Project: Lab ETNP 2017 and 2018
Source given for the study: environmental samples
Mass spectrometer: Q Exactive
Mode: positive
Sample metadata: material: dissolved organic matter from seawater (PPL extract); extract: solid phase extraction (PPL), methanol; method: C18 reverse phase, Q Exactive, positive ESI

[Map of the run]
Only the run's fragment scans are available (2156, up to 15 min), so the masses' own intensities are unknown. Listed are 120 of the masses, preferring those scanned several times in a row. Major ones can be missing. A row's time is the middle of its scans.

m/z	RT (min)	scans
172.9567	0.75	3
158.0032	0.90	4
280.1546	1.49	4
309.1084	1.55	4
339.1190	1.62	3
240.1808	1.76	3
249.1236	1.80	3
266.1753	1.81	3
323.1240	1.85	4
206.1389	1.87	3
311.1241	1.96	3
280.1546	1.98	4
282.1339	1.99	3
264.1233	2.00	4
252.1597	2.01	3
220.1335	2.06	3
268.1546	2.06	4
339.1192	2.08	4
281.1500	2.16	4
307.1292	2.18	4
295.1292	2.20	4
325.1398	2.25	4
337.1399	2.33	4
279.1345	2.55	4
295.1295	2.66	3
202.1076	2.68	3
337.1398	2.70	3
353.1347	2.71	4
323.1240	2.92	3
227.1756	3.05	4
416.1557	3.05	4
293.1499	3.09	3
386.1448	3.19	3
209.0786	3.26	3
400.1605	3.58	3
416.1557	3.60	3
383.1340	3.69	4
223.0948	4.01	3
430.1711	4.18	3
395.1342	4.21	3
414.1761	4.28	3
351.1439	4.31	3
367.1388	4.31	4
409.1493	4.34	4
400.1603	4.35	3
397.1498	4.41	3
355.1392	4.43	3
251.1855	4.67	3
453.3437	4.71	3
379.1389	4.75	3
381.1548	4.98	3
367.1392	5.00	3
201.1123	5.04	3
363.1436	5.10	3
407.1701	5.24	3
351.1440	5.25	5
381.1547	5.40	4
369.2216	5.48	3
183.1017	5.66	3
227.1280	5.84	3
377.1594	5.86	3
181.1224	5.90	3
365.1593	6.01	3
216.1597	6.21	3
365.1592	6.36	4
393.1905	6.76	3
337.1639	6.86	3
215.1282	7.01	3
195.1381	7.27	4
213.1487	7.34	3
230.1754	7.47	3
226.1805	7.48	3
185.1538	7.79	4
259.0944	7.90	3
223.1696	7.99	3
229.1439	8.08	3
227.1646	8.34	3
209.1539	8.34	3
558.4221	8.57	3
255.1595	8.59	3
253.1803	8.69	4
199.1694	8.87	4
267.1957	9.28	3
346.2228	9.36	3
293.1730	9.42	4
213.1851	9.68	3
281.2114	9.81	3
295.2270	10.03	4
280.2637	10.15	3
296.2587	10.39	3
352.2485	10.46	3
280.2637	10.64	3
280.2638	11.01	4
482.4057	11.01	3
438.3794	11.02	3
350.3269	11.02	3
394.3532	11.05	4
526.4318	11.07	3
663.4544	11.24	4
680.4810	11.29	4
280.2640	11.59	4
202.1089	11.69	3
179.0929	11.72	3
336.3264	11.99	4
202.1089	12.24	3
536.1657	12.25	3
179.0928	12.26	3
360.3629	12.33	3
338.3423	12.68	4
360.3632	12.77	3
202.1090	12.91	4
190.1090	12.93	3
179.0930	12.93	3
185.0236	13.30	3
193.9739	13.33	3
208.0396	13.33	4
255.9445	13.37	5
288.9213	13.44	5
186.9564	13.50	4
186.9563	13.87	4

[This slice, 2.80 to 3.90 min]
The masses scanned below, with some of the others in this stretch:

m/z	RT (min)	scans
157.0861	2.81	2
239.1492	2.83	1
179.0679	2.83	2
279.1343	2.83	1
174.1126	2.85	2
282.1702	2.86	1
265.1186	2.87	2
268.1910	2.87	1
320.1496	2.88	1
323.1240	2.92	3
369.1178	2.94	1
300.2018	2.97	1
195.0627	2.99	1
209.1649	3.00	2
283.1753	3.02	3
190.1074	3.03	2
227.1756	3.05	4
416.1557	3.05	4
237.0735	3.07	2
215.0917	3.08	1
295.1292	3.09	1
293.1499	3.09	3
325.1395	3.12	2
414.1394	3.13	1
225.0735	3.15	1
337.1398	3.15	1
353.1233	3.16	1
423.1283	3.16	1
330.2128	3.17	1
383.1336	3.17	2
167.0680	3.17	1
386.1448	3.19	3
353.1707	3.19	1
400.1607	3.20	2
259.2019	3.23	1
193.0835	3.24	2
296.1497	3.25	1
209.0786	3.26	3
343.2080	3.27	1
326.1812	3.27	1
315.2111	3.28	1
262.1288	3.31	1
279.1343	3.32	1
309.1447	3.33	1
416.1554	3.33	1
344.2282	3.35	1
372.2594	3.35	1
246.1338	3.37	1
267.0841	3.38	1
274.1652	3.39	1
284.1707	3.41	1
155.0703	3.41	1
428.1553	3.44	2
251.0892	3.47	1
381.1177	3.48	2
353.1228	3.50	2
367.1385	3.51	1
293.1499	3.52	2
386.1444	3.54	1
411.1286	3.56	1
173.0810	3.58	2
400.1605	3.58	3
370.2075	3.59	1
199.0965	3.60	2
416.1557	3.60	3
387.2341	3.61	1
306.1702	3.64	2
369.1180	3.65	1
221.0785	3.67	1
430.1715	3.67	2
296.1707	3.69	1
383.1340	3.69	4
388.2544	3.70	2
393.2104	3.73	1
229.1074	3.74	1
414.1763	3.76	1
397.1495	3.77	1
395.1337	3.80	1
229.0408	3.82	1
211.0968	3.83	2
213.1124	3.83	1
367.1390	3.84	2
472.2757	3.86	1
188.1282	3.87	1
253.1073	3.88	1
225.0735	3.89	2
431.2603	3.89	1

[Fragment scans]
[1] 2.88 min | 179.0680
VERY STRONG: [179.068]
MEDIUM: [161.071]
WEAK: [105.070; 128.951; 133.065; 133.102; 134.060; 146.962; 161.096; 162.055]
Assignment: Best ion formula, uncertain: C8H12NaO3+. A better scan would help confirm this.

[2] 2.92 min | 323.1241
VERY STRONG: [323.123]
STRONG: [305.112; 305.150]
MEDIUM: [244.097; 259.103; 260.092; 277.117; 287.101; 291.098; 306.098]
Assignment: Best ion formula, uncertain: C15H19N2O6+. Confidence 0.74.
Assigned peaks:
m/z 323.123 precursor
m/z 306.098 C15H16NO6+
m/z 291.098 C14H15N2O5+
m/z 260.092 C14H14NO4+
m/z 244.097 C14H14NO3+

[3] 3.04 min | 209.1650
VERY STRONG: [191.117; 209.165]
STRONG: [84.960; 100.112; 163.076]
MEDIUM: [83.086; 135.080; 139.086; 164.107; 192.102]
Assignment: Ion formula C12H21N2O+; adduct and structure open. A better scan would help confirm this. Confidence 0.94.
Assigned peaks:
m/z 209.165 precursor
m/z 164.107 C10H14NO+
m/z 139.086 C7H11N2O+
m/z 135.080 C9H11O+
m/z 100.112 C6H14N+
m/z 83.086 C6H11+

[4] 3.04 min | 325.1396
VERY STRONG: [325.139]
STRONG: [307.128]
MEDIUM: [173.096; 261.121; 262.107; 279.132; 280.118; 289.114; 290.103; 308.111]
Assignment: Ion formula C15H21N2O6+; adduct and structure open. Confidence 1.00.
Assigned peaks:
m/z 325.139 precursor
m/z 290.103 C15H16NO5+
m/z 280.118 C14H18NO5+
m/z 262.107 C14H16NO4+
m/z 173.096 C12H13O+

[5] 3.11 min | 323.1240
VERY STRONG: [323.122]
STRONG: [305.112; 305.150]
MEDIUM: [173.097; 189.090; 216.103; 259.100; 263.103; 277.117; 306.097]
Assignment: Mass differences fit NH3 to 306.097, H2O to 305.112, C2H4O2 to 263.103. Formula: undetermined. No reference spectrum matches.

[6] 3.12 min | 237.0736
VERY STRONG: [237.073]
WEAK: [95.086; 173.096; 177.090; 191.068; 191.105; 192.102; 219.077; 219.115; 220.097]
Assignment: Ion formula C10H14NaO5+; adduct and structure open. A better scan would help confirm this.

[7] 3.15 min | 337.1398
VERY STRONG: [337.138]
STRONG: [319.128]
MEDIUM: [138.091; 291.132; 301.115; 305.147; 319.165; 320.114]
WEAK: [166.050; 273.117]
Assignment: C16H21N2O6+; most likely C16H20N2O6 as [M+H]+. No structure assigned. A better scan would help confirm this. Confidence 0.72.
Assigned peaks:
m/z 337.138 precursor
m/z 320.114 C16H18NO6+
m/z 166.050 C8H8NO3+
m/z 138.091 C8H12NO+

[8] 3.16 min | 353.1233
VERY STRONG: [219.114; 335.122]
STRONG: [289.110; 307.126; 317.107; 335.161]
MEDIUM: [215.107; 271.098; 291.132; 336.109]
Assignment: Best ion formula, uncertain: C17H21O8+.

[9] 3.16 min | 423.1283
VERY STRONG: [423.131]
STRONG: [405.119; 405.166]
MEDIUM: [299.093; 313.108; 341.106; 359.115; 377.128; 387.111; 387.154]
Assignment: Best ion formula, uncertain: C20H23O10+. A better scan would help confirm this. Confidence 0.74.
Assigned peaks:
m/z 423.131 precursor
m/z 405.119 C20H21O9+
m/z 313.108 C18H17O5+
m/z 299.093 C17H15O5+

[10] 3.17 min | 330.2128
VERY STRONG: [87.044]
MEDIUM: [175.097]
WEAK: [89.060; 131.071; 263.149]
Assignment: Best ion formula, uncertain: C13H32NO8+. This ion alone may not settle the call. Confidence 0.77.
Assigned peaks:
m/z 263.149 C12H23O6+
m/z 175.097 C8H15O4+
m/z 131.071 C6H11O3+
m/z 89.060 C4H9O2+
m/z 87.044 C4H7O2+

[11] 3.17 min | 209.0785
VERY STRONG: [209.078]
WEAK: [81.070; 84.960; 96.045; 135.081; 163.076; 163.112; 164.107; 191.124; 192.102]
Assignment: Ion formula C9H14NaO4+; adduct and structure open. This ion alone may not settle the call.

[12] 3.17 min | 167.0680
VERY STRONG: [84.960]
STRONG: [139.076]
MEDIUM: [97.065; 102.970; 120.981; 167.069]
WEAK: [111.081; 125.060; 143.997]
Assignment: Reads as inorganic or metal-containing ion. A better scan would help confirm this. Confidence 0.78.

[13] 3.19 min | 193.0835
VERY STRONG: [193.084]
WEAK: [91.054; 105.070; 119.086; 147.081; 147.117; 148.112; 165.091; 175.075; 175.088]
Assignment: Best ion formula, uncertain: C9H14NaO3+.

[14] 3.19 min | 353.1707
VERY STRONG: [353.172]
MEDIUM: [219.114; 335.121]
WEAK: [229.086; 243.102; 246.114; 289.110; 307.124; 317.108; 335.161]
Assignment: Best ion formula, uncertain: C17H25N2O6+. A better scan would help confirm this. Confidence 0.85.
Assigned peaks:
m/z 353.172 precursor
m/z 335.161 C17H23N2O5+
m/z 243.102 C15H15O3+
m/z 229.086 C14H13O3+
m/z 219.114 C12H15N2O2+
Structure candidates for C17H24N2O6 [M+H]+, most likely first:
CCn1c(=O)c(=O)n(CC(O)C(O)C(O)CO)c2cc(C)c(C)cc21 0.16
COC(=O)CCN(CCOC(C)=O)c1cc(NC(C)=O)ccc1OC 0.05
other 0.79

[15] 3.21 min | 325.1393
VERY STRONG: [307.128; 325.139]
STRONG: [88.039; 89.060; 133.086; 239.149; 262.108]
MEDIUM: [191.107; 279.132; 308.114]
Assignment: Ion formula C15H21N2O6+; adduct and structure open. Confidence 1.00.
Assigned peaks:
m/z 325.139 precursor
m/z 308.114 C15H18NO6+
m/z 262.108 C14H16NO4+
m/z 191.107 C12H15O2+
m/z 133.086 C6H13O3+
m/z 89.060 C4H9O2+
m/z 88.039 C3H6NO2+

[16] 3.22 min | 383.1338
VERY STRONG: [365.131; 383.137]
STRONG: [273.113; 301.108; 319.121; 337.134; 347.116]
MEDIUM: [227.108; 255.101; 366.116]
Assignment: Formula: undetermined. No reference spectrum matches.

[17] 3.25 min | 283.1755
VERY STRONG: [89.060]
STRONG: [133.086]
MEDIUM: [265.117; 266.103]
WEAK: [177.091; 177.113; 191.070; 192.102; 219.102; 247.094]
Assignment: By mass alone: 133.086 C6H13O3+, 89.060 C4H9O2+. Tentative formulas, best first: C12H27O7+ 0.43. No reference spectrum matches.

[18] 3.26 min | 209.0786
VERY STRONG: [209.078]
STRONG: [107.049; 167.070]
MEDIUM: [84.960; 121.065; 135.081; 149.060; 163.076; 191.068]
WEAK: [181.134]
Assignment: Best ion formula, uncertain: C9H14NaO4+. Confidence 0.59.
Assigned peaks:
m/z 209.078 precursor
m/z 191.068 C9H12NaO3+
m/z 167.070 C9H11O3+
m/z 149.060 C9H9O2+
m/z 135.081 C9H11O+
m/z 121.065 C8H9O+
m/z 107.049 C7H7O+

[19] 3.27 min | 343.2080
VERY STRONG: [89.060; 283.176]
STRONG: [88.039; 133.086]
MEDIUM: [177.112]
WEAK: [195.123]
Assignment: [M+NH4]+ of C13H27NO8; best candidate, uncertain: NC(=O)OCCOCCOCCOCCOCCOCCO. Confidence 0.62. Class: Carboxylic acids and derivatives.
Assigned peaks:
m/z 283.176 C12H27O7+
m/z 195.123 C8H19O5+
m/z 177.112 C8H17O4+
m/z 133.086 C6H13O3+
m/z 89.060 C4H9O2+
m/z 88.039 C3H6NO2+
Structure candidates for C13H27NO8 [M+NH4]+, most likely first:
NC(=O)OCCOCCOCCOCCOCCOCCO 0.62
other 0.38

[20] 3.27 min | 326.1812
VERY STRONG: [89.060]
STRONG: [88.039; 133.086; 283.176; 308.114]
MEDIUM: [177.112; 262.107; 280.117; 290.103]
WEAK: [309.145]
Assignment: Comes out with scan 19, and the two masses fit one molecule, C13H27NO8, as [M+NH4]+ there and [M+H]+ here. [M+H]+ of C13H27NO8, probably NC(=O)OCCOCCOCCOCCOCCOCCO. Confidence 0.71.
Assigned peaks:
m/z 283.176 C12H27O7+
m/z 177.112 C8H17O4+ (*CCOCCOCCOCCO)
m/z 133.086 C6H13O3+ (*CCOCCOCCO)
m/z 89.060 C4H9O2+ (*CCOCCO)
m/z 88.039 C3H6NO2+
Structure candidates for C13H27NO8 [M+H]+, most likely first:
NC(=O)OCCOCCOCCOCCOCCOCCO 0.71
other 0.29

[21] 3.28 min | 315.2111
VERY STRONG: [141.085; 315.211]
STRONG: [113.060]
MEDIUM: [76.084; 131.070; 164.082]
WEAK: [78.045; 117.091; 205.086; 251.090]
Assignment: By mass alone: 117.091 C6H13O2+, 113.060 C6H9O2+. Formula: undetermined. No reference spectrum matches.

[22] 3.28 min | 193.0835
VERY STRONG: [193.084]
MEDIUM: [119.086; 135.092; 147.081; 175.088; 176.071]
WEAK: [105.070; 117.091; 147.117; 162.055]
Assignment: Best ion formula, uncertain: C9H14NaO3+.

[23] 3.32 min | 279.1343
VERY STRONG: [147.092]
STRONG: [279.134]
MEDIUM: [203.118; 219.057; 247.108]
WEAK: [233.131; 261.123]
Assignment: [M+H]+ of C14H18N2O4; best candidate, uncertain: alpha-ribazole, Cc1cc2ncn(C3OC(CO)C(O)C3O)c2cc1C. Confidence 0.68.
Assigned peaks:
m/z 279.134 precursor
m/z 261.123 C14H17N2O3+
m/z 247.108 C13H15N2O3+
m/z 203.118 C12H15N2O+
m/z 147.092 C9H11N2+
Structure candidates for C14H18N2O4 [M+H]+, most likely first:
alpha-ribazole, Cc1cc2ncn(C3OC(CO)C(O)C3O)c2cc1C 0.68
other 0.32

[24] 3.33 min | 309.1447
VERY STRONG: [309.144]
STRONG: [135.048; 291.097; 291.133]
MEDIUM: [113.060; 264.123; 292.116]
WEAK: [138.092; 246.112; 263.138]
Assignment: Best ion formula, uncertain: C15H21N2O5+. Confidence 0.81.
Assigned peaks:
m/z 309.144 precursor
m/z 291.133 C15H19N2O4+
m/z 264.123 C14H18NO4+
m/z 246.112 C14H16NO3+
m/z 138.092 C8H12NO+
m/z 113.060 C6H9O2+

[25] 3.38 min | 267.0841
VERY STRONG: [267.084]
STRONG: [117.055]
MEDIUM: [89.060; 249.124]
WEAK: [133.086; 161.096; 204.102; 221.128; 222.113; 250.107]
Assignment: Best ion formula, uncertain: C11H16NaO6+. This ion alone may not settle the call. Confidence 0.53.
Assigned peaks:
m/z 267.084 precursor
m/z 133.086 C6H13O3+
m/z 117.055 C5H9O3+
m/z 89.060 C4H9O2+

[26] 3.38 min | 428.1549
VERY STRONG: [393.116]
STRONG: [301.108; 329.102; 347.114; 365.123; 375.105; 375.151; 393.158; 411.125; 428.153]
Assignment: C19H26NO10+; most likely C19H22O10 as [M+NH4]+. No structure assigned. Confidence 0.88.
Assigned peaks:
m/z 428.153 precursor
m/z 365.123 C18H21O8+
m/z 347.114 C18H19O7+
m/z 329.102 C18H17O6+
m/z 301.108 C17H17O5+

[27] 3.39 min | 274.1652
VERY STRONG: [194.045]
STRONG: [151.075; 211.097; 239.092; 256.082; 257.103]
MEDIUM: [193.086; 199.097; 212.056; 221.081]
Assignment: Ion formula C13H24NO5+; adduct and structure open. A better scan would help confirm this.

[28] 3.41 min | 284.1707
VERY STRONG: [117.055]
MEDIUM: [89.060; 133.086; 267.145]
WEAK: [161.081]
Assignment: [M+NH4]+ of C11H22O7; best candidate, uncertain: COC(=O)COCCOCCOCCOCCO. Confidence 0.69.
Assigned peaks:
m/z 267.145 C11H23O7+
m/z 133.086 C6H13O3+
m/z 117.055 C5H9O3+
m/z 89.060 C4H9O2+
Structure candidates for C11H22O7 [M+NH4]+, most likely first:
COC(=O)COCCOCCOCCOCCO 0.69
other 0.31

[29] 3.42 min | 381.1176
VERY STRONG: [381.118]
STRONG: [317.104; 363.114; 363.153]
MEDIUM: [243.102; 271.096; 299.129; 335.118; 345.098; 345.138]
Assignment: Best ion formula, uncertain: C18H21O9+. Confidence 0.58.
Assigned peaks:
m/z 381.118 precursor
m/z 345.098 C18H17O7+
m/z 271.096 C16H15O4+
m/z 243.102 C15H15O3+

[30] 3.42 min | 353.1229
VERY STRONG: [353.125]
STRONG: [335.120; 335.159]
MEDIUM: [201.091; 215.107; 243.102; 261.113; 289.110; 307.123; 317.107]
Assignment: Best ion formula, uncertain: C17H21O8+.

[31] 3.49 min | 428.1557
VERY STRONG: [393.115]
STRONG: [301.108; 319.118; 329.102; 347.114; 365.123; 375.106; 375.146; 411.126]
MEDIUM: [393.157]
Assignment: C19H26NO10+; most likely C19H22O10 as [M+NH4]+. No structure assigned. Confidence 0.88.
Assigned peaks:
m/z 365.123 C18H21O8+
m/z 347.114 C18H19O7+
m/z 329.102 C18H17O6+
m/z 319.118 C17H19O6+
m/z 301.108 C17H17O5+

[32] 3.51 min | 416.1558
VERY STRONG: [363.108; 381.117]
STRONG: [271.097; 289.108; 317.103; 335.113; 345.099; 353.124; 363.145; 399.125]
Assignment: C18H26NO10+; most likely C18H22O10 as [M+NH4]+. No structure assigned. Confidence 0.98.
Assigned peaks:
m/z 363.108 C18H19O8+
m/z 353.124 C17H21O8+
m/z 335.113 C17H19O7+
m/z 317.103 C17H17O6+
m/z 289.108 C16H17O5+
m/z 271.097 C16H15O4+

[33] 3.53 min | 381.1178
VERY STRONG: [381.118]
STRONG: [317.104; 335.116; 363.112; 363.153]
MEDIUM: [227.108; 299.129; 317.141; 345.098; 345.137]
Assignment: Best ion formula, uncertain: C18H21O9+. Confidence 0.58.
Assigned peaks:
m/z 381.118 precursor
m/z 345.098 C18H17O7+
m/z 317.104 C17H17O6+
m/z 227.108 C15H15O2+

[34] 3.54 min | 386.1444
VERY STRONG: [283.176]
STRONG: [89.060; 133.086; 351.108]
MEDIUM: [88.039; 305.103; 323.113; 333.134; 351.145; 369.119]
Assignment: Ion formula C17H24NO9+; adduct and structure open. Confidence 0.99.
Assigned peaks:
m/z 369.119 C17H21O9+
m/z 351.108 C17H19O8+
m/z 323.113 C16H19O7+
m/z 305.103 C16H17O6+
m/z 133.086 C6H13O3+
m/z 89.060 C4H9O2+

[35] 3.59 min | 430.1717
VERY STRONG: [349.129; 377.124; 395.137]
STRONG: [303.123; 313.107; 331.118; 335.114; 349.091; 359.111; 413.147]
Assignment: C19H28NO10+; most likely C19H24O10 as [M+NH4]+. No structure assigned. Confidence 0.96.
Assigned peaks:
m/z 377.124 C19H21O8+
m/z 349.129 C18H21O7+
m/z 349.091 C17H17O8+
m/z 335.114 C17H19O7+
m/z 331.118 C18H19O6+
m/z 313.107 C18H17O5+
m/z 303.123 C17H19O5+

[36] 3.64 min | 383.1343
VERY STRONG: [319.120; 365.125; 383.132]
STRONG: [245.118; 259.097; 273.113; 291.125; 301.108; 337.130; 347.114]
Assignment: Mass differences fit H2O to 365.125, 2 H2O to 347.114. Formula: undetermined. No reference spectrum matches.

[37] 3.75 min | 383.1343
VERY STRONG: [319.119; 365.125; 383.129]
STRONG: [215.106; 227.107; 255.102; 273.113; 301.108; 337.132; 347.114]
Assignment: Mass differences fit H2O to 365.125. Tentative formulas, best first: C19H19N4O5+ 0.11; C19H27O4S2+ 0.09. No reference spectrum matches.

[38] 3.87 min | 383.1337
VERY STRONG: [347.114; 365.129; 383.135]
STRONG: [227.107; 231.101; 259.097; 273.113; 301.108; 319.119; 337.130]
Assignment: C18H23O9+; most likely C18H22O9 as [M+H]+. No structure assigned. Confidence 0.93.
Assigned peaks:
m/z 383.135 precursor
m/z 347.114 C18H19O7+
m/z 319.119 C17H19O6+
m/z 301.108 C17H17O5+
m/z 273.113 C16H17O4+
m/z 259.097 C15H15O4+
m/z 231.101 C14H15O3+
m/z 227.107 C15H15O2+

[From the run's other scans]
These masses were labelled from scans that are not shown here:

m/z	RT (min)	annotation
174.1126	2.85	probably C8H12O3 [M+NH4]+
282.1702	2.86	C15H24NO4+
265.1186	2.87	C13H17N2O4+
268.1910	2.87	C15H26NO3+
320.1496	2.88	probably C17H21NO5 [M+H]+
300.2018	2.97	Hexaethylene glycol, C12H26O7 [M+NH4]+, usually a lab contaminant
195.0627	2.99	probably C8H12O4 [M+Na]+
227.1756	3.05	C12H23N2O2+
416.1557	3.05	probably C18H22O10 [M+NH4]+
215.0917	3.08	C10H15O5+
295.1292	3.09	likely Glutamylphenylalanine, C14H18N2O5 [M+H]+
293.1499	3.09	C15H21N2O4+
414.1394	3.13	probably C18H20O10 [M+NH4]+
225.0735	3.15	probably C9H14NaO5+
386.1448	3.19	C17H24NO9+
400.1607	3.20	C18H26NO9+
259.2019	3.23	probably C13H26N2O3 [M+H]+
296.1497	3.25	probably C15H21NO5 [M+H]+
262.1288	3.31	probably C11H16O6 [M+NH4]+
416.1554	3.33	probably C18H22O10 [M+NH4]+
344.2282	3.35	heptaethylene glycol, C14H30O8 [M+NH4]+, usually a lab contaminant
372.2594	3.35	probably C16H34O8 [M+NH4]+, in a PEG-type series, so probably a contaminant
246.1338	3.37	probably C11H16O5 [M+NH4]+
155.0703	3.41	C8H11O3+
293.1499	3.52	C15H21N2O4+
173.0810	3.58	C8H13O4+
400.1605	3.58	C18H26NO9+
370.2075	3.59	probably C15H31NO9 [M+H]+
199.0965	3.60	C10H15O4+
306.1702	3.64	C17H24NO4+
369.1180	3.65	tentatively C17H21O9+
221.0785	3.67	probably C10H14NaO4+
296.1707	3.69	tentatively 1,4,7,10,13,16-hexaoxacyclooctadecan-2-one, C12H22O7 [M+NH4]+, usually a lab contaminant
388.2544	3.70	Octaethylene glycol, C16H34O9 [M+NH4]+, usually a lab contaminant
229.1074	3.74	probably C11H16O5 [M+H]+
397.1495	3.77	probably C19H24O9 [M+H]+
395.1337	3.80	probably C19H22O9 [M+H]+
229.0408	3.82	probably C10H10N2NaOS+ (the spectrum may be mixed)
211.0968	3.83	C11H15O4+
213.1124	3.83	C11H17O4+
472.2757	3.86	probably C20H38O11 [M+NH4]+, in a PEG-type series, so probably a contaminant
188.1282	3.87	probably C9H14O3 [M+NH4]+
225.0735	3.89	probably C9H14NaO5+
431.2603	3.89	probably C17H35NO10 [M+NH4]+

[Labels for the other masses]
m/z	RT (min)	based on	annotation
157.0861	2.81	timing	probably [M+H]+ of the molecule that gives 174.1126 (C8H12O3)
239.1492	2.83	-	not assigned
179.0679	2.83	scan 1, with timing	probably [M+Na]+ of the molecule that gives 174.1126 (C8H12O3)
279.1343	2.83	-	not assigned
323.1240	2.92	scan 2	tentatively C15H19N2O6+
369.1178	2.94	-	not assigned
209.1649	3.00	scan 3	probably C12H21N2O+
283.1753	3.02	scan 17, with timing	probably [M+H]+ of the molecule that gives 300.2018 (Hexaethylene glycol), usually a lab contaminant
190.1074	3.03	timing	probably [M+NH4]+ of the molecule that gives 195.0627 (C8H12O4)
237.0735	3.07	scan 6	probably C10H14NaO5+
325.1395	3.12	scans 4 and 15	C15H21N2O6+
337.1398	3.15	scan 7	probably C16H20N2O6 [M+H]+
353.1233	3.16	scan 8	tentatively C17H21O8+
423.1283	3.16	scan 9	tentatively C20H23O10+
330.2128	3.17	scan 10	tentatively C13H32NO8+
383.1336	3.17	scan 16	not assigned
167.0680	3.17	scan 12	probably an inorganic or metal-containing ion
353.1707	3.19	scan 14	tentatively C17H25N2O6+
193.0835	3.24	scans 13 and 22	tentatively C9H14NaO3+
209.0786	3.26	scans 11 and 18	probably C9H14NaO4+
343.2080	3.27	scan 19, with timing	probably [M+NH4]+ of the molecule that gives 326.1812 (likely NC(=O)OCCOCCOCCOCCOCCOCCO), usually a lab contaminant
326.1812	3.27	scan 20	likely NC(=O)OCCOCCOCCOCCOCCOCCO, C13H27NO8 [M+H]+, usually a lab contaminant
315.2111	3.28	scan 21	not assigned
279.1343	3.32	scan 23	tentatively alpha-ribazole, C14H18N2O4 [M+H]+
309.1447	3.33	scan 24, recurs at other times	tentatively C15H21N2O5+ (perhaps background, or a peak's tail)
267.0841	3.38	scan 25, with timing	probably [M+Na]+ of the molecule that gives 262.1288 (C11H16O6)
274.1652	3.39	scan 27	probably C13H24NO5+
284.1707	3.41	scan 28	tentatively COC(=O)COCCOCCOCCOCCO, C11H22O7 [M+NH4]+, usually a lab contaminant
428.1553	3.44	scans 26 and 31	probably C19H22O10 [M+NH4]+
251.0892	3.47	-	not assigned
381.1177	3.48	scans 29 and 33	tentatively C18H21O9+
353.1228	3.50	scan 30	tentatively C17H21O8+
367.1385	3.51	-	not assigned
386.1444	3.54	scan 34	C17H24NO9+
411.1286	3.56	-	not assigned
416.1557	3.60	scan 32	probably C18H22O10 [M+NH4]+
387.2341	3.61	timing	probably [M+NH4]+ of the molecule that gives 370.2075 (C15H31NO9)
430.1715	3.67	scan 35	probably C19H24O10 [M+NH4]+
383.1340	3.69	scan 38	probably C18H22O9 [M+H]+
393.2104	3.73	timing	probably [M+Na]+ of the molecule that gives 388.2544 (Octaethylene glycol), usually a lab contaminant
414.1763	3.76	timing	probably [M+NH4]+ of the molecule that gives 397.1495 (C19H24O9)
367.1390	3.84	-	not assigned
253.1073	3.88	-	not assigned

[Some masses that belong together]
- At 2.85 min, 3 masses probably come from one molecule, C8H12O3: 174.1126 [M+NH4]+, 157.0861 [M+H]+ and 179.0679 [M+Na]+.
- At 2.97 min, 2 masses probably come from one molecule, Hexaethylene glycol (C12H26O7), usually a lab contaminant: 300.2018 [M+NH4]+ and 283.1753 [M+H]+.
- At 2.99 min, 2 masses probably come from one molecule, C8H12O4: 195.0627 [M+Na]+ and 190.1074 [M+NH4]+.
- At 3.27 min, 2 masses probably come from one molecule, likely NC(=O)OCCOCCOCCOCCOCCOCCO (C13H27NO8), usually a lab contaminant: 326.1812 [M+H]+ and 343.2080 [M+NH4]+.
- At 3.31 min, 2 masses probably come from one molecule, C11H16O6: 262.1288 [M+NH4]+ and 267.0841 [M+Na]+.
- At 3.59 min, 2 masses probably come from one molecule, C15H31NO9: 370.2075 [M+H]+ and 387.2341 [M+NH4]+.
- At 3.70 min, 2 masses probably come from one molecule, Octaethylene glycol (C16H34O9), usually a lab contaminant: 388.2544 [M+NH4]+ and 393.2104 [M+Na]+.
- At 3.77 min, 2 masses probably come from one molecule, C19H24O9: 397.1495 [M+H]+ and 414.1763 [M+NH4]+.